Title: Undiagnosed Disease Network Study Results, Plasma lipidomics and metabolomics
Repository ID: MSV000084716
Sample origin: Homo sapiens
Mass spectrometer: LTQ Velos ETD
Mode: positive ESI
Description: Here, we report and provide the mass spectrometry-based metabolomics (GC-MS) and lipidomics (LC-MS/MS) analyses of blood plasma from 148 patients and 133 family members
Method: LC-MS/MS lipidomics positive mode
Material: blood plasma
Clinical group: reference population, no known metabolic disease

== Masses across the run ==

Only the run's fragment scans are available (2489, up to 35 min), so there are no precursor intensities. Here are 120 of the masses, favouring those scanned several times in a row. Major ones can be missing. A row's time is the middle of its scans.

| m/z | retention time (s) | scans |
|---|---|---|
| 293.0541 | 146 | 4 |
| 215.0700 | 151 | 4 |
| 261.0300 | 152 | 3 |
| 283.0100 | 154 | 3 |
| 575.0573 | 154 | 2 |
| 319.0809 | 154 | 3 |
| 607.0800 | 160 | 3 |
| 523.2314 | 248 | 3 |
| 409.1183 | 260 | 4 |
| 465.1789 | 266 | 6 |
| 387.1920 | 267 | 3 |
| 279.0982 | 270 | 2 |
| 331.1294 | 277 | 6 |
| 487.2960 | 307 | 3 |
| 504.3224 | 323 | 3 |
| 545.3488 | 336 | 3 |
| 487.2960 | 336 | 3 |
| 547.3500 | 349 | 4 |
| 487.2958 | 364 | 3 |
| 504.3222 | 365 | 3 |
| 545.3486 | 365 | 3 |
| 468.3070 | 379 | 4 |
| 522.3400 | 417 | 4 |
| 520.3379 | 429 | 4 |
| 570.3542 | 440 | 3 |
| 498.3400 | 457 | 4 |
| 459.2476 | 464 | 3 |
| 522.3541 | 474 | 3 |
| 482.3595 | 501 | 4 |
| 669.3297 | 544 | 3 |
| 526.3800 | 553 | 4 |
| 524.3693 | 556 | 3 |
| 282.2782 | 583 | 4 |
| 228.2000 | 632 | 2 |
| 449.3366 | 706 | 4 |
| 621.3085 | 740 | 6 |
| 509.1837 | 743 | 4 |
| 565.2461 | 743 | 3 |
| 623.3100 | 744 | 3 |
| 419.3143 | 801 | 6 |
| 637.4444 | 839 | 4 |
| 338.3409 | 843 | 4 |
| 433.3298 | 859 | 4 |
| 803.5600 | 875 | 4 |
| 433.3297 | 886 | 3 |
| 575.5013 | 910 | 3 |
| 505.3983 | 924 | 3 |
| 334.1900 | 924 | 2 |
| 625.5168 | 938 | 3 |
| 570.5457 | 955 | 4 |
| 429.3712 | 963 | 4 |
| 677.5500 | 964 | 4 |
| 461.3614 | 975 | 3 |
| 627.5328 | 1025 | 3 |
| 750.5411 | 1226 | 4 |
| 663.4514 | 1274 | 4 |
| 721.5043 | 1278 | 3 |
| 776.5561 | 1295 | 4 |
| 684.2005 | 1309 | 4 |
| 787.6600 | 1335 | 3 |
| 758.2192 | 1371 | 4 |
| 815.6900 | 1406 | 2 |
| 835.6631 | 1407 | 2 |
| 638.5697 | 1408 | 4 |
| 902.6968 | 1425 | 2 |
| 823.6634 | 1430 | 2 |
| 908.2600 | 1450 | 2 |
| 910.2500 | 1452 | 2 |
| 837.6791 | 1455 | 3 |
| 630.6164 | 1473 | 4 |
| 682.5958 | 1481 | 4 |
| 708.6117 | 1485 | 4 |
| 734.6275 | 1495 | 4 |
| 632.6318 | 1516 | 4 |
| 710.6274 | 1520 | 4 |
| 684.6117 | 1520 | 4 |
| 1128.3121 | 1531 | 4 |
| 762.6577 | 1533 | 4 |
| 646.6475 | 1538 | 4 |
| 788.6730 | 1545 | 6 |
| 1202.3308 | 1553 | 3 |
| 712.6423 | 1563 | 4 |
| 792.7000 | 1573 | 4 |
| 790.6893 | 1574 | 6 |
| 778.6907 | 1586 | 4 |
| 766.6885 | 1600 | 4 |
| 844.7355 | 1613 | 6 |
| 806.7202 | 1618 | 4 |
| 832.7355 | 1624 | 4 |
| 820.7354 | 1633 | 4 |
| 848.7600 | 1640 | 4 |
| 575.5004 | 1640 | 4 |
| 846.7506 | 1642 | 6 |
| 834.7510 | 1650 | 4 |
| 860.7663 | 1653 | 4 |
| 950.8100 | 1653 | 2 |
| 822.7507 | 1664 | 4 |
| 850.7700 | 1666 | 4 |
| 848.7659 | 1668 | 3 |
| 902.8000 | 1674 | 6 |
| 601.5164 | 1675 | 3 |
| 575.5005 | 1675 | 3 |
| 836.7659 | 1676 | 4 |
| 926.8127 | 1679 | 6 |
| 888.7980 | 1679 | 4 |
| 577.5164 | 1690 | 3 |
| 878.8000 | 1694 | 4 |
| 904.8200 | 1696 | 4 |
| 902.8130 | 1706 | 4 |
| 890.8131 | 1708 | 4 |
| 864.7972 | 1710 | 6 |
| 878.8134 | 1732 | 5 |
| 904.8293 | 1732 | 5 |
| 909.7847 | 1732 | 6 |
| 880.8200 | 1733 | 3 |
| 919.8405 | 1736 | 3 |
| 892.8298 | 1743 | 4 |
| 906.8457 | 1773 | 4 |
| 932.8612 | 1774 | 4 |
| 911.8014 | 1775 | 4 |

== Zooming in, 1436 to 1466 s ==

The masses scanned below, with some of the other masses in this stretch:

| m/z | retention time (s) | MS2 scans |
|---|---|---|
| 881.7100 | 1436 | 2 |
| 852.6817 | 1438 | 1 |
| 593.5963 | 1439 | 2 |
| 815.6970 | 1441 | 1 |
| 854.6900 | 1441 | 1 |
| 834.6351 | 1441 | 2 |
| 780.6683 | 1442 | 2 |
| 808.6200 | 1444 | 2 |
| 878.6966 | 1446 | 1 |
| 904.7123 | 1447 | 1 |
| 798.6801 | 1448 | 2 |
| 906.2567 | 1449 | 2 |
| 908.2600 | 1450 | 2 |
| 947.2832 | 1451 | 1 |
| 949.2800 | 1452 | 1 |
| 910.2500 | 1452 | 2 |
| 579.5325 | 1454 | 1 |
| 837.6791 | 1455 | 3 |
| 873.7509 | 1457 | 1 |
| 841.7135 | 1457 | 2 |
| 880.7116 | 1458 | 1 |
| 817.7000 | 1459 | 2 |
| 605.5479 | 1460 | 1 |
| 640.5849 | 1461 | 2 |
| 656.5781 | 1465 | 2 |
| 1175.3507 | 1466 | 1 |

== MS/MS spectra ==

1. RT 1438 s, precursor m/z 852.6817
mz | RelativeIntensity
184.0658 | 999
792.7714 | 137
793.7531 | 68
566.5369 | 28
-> Ion formula probably C50H95NO7P+. A better scan would help confirm this.

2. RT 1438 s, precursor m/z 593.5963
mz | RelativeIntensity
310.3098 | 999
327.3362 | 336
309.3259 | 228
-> Likely CCCCCCCCCCCCCCCCCC(=O)NCCNC(=O)CCCCCCCCCCCCCCCCC or a close isomer (C38H76N2O2, [M+H]+). Class: Fatty Acyls.
Peaks:
- m/z 327.3362 C20H43N2O+
- m/z 310.3098 C20H40NO+
- m/z 309.3259 C20H41N2+

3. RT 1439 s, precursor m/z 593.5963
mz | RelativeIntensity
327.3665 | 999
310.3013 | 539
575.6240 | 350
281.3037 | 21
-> The ion is C38H77N2O2+. A better scan would help confirm this. Much of the strong signal is not assigned to this ion.

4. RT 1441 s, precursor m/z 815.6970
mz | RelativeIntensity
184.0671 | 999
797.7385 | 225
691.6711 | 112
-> The ion is C47H96N2O6P+. Much of the strong signal is not assigned to this ion.

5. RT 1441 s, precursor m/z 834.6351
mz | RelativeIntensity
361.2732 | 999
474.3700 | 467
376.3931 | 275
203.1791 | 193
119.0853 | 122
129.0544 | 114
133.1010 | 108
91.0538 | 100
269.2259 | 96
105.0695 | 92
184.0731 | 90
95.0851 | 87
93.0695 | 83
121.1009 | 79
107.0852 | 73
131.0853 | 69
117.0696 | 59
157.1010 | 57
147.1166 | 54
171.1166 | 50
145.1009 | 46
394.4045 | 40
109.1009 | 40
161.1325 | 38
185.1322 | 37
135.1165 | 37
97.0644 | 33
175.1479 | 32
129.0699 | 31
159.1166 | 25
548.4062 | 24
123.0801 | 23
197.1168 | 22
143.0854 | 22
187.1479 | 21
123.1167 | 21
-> The ion is C49H89NO7P+. Class: Glycerophospholipids.
Peaks:
- m/z 474.3700 C26H53NO4P+
- m/z 394.4045 C26H52NO+
- m/z 376.3931 C26H50N+
- m/z 361.2732 C23H37O3+
- m/z 269.2259 C20H29+
- m/z 203.1791 C15H23+
- m/z 184.0731 C5H15NO4P+
- m/z 171.1166 C13H15+
- m/z 157.1010 C12H13+
- m/z 147.1166 C11H15+
- m/z 145.1009 C11H13+
- m/z 133.1010 C10H13+
- m/z 131.0853 C10H11+
- m/z 129.0544 C6H9O3+
- m/z 121.1009 C9H13+
- m/z 119.0853 C9H11+
- m/z 117.0696 C9H9+
- m/z 107.0852 C8H11+
- m/z 105.0695 C8H9+
- m/z 95.0851 C7H11+
- m/z 93.0695 C7H9+
- m/z 91.0538 C7H7+

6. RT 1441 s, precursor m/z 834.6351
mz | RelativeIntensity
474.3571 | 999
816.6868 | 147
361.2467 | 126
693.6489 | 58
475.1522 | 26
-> The ion is C49H89NO7P+. Class: Glycerophospholipids. A better scan would help confirm this.
Peaks:
- m/z 474.3571 C29H48NO4+

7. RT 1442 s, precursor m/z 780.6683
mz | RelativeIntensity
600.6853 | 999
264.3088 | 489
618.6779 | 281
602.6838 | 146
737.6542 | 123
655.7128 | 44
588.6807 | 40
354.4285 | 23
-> The ion is C47H90NO7+. A better scan would help confirm this. Much of the strong signal is not assigned to this ion.

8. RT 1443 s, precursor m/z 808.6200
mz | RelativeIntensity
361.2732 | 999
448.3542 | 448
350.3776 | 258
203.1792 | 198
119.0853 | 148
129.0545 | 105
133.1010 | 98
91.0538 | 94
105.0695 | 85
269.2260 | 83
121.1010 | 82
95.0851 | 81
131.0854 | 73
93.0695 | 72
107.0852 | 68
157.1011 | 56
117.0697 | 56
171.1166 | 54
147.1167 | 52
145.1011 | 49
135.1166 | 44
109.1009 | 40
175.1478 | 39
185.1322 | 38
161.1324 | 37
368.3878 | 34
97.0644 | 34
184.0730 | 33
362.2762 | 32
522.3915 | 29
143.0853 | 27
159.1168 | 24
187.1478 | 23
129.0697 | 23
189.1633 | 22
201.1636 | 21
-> The ion is C47H87NO7P+. Class: Glycerophospholipids.
Peaks:
- m/z 448.3542 C24H51NO4P+
- m/z 361.2732 C23H37O3+
- m/z 350.3776 C24H48N+
- m/z 269.2260 C20H29+
- m/z 203.1792 C15H23+
- m/z 171.1166 C13H15+
- m/z 157.1011 C12H13+
- m/z 147.1167 C11H15+
- m/z 145.1011 C11H13+
- m/z 135.1166 C10H15+
- m/z 133.1010 C10H13+
- m/z 131.0854 C10H11+
- m/z 129.0545 C6H9O3+
- m/z 121.1010 C9H13+
- m/z 119.0853 C9H11+
- m/z 117.0697 C9H9+
- m/z 109.1009 C8H13+
- m/z 107.0852 C8H11+
- m/z 105.0695 C8H9+
- m/z 95.0851 C7H11+
- m/z 93.0695 C7H9+
- m/z 91.0538 C7H7+

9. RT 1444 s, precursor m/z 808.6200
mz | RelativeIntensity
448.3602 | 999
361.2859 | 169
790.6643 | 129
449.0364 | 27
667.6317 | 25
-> The ion is C47H87NO7P+. A better scan would help confirm this.

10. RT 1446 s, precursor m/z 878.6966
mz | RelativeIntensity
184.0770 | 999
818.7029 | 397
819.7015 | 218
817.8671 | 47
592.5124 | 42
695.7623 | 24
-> Ion formula probably C52H97NO7P+.

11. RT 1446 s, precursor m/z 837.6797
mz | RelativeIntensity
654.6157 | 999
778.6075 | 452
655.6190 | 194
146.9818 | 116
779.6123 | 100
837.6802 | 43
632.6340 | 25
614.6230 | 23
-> Likely formula C47H95N2O6P ([M+Na]+, ion C47H95N2NaO6P+). Class: Sphingolipids.
Peaks:
- m/z 837.6802 precursor
- m/z 778.6075 C44H86NNaO6P+ loss of C3H9N
- m/z 146.9818 C2H5NaO4P+

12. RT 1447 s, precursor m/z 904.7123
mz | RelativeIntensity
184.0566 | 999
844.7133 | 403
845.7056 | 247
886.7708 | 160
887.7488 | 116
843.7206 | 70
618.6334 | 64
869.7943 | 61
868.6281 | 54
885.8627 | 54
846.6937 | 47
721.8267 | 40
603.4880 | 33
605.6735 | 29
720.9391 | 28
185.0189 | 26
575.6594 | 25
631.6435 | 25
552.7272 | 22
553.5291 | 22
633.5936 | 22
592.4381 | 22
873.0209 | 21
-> Ion formula probably C54H99NO7P+. A better scan would help confirm this.

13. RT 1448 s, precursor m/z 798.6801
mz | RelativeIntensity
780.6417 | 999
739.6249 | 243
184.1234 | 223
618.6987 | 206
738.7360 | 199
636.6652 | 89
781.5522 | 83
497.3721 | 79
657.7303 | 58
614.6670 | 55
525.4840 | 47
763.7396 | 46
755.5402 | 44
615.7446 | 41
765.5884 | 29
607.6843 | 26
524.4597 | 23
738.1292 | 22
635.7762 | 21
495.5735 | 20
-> The ion is C47H92NO8+. A better scan would help confirm this.

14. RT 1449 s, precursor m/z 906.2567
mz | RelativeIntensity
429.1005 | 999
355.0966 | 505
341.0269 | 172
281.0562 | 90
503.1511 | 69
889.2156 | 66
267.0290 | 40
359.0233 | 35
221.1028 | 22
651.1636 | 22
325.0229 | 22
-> Reads as siloxane background ion. A better scan would help confirm this.

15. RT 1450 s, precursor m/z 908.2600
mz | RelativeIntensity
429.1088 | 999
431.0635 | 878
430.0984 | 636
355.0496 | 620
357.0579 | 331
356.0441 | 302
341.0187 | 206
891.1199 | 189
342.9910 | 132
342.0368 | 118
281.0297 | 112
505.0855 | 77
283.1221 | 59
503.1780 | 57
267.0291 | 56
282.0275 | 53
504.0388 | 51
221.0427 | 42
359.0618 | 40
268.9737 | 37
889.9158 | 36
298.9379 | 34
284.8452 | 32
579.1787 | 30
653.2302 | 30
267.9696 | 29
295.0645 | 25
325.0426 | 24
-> Reads as siloxane background ion. A better scan would help confirm this.

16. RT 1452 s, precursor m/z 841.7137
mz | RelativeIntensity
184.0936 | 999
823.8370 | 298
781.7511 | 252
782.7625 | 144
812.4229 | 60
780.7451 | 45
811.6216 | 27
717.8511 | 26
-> Ion formula probably C49H98N2O6P+. A better scan would help confirm this.

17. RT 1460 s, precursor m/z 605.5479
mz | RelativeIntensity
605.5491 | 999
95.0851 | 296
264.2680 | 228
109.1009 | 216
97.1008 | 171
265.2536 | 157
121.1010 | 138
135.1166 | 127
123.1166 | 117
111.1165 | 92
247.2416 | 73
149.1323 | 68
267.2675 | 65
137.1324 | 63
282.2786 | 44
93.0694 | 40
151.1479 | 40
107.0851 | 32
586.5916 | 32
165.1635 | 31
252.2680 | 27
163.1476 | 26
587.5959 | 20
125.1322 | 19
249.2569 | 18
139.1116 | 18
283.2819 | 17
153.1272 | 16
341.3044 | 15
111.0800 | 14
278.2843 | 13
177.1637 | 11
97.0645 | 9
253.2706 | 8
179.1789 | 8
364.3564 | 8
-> Likely formula C39H74O5 ([M+H-H2O]+, ion C39H73O4+). Class: Glycerolipids.
Peaks:
- m/z 605.5491 precursor
- m/z 341.3044 C21H41O3+
- m/z 267.2675 C18H35O+
- m/z 249.2569 C18H33+
- m/z 247.2416 C18H31+
- m/z 165.1635 C12H21+
- m/z 163.1476 C12H19+
- m/z 153.1272 C10H17O+
- m/z 151.1479 C11H19+
- m/z 149.1323 C11H17+
- m/z 139.1116 C9H15O+
- m/z 137.1324 C10H17+
- m/z 135.1166 C10H15+
- m/z 125.1322 C9H17+
- m/z 123.1166 C9H15+
- m/z 121.1010 C9H13+
- m/z 111.1165 C8H15+
- m/z 111.0800 C7H11O+
- m/z 109.1009 C8H13+
- m/z 107.0851 C8H11+
- m/z 97.1008 C7H13+
- m/z 95.0851 C7H11+
- m/z 93.0694 C7H9+

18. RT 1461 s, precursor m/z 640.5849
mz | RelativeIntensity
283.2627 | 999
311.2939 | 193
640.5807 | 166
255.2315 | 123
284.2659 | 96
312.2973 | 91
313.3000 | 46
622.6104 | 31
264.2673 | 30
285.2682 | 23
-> Ion formula probably C39H78NO5+.
Peaks:
- m/z 640.5807 precursor
- m/z 311.2939 C20H39O2+
- m/z 283.2627 C18H35O2+
- m/z 255.2315 C16H31O2+

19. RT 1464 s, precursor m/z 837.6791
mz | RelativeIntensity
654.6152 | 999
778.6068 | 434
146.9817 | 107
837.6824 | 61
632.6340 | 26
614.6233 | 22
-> Likely the lipid SM 42:1;O2 (C47H95N2O6P, [M+Na]+).
Peaks:
- m/z 837.6824 precursor
- m/z 778.6068 C44H86NNaO6P+ loss of C3H9N
- m/z 146.9817 C2H5NaO4P+

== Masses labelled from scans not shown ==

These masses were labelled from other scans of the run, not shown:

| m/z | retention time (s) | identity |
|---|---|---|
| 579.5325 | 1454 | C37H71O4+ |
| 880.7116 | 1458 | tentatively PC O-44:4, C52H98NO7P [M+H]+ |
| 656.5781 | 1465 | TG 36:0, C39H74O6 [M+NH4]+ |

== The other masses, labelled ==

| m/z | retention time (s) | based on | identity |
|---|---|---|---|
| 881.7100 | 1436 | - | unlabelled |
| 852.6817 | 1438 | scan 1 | tentatively C50H95NO7P+ |
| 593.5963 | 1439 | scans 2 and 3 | likely CCCCCCCCCCCCCCCCCC(=O)NCCNC(=O)CCCCCCCCCCCCCCCCC or an isomer, C38H76N2O2 [M+H]+, usually a lab contaminant |
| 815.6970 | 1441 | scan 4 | probably C47H96N2O6P+ (the spectrum may be mixed) |
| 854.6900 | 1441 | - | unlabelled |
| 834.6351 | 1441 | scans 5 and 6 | C49H89NO7P+ |
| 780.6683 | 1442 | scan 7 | probably C47H90NO7+ (the spectrum may be mixed) |
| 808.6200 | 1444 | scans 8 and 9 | C47H87NO7P+ |
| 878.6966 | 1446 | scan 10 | tentatively C52H97NO7P+ |
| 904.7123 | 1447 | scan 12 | tentatively C54H99NO7P+ |
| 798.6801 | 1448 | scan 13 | probably C47H92NO8+ |
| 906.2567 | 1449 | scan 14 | probably a siloxane background ion |
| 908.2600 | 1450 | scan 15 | probably a siloxane background ion |
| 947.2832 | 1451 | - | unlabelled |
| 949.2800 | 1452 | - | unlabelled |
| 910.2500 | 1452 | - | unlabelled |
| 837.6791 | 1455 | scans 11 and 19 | likely SM 42:1;O2, C47H95N2O6P [M+Na]+ |
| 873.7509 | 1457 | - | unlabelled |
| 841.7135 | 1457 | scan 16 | tentatively C49H98N2O6P+ |
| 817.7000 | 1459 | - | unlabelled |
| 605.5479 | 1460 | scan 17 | probably C39H74O5 [M+H-H2O]+ |
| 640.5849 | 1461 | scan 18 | tentatively C39H78NO5+ |
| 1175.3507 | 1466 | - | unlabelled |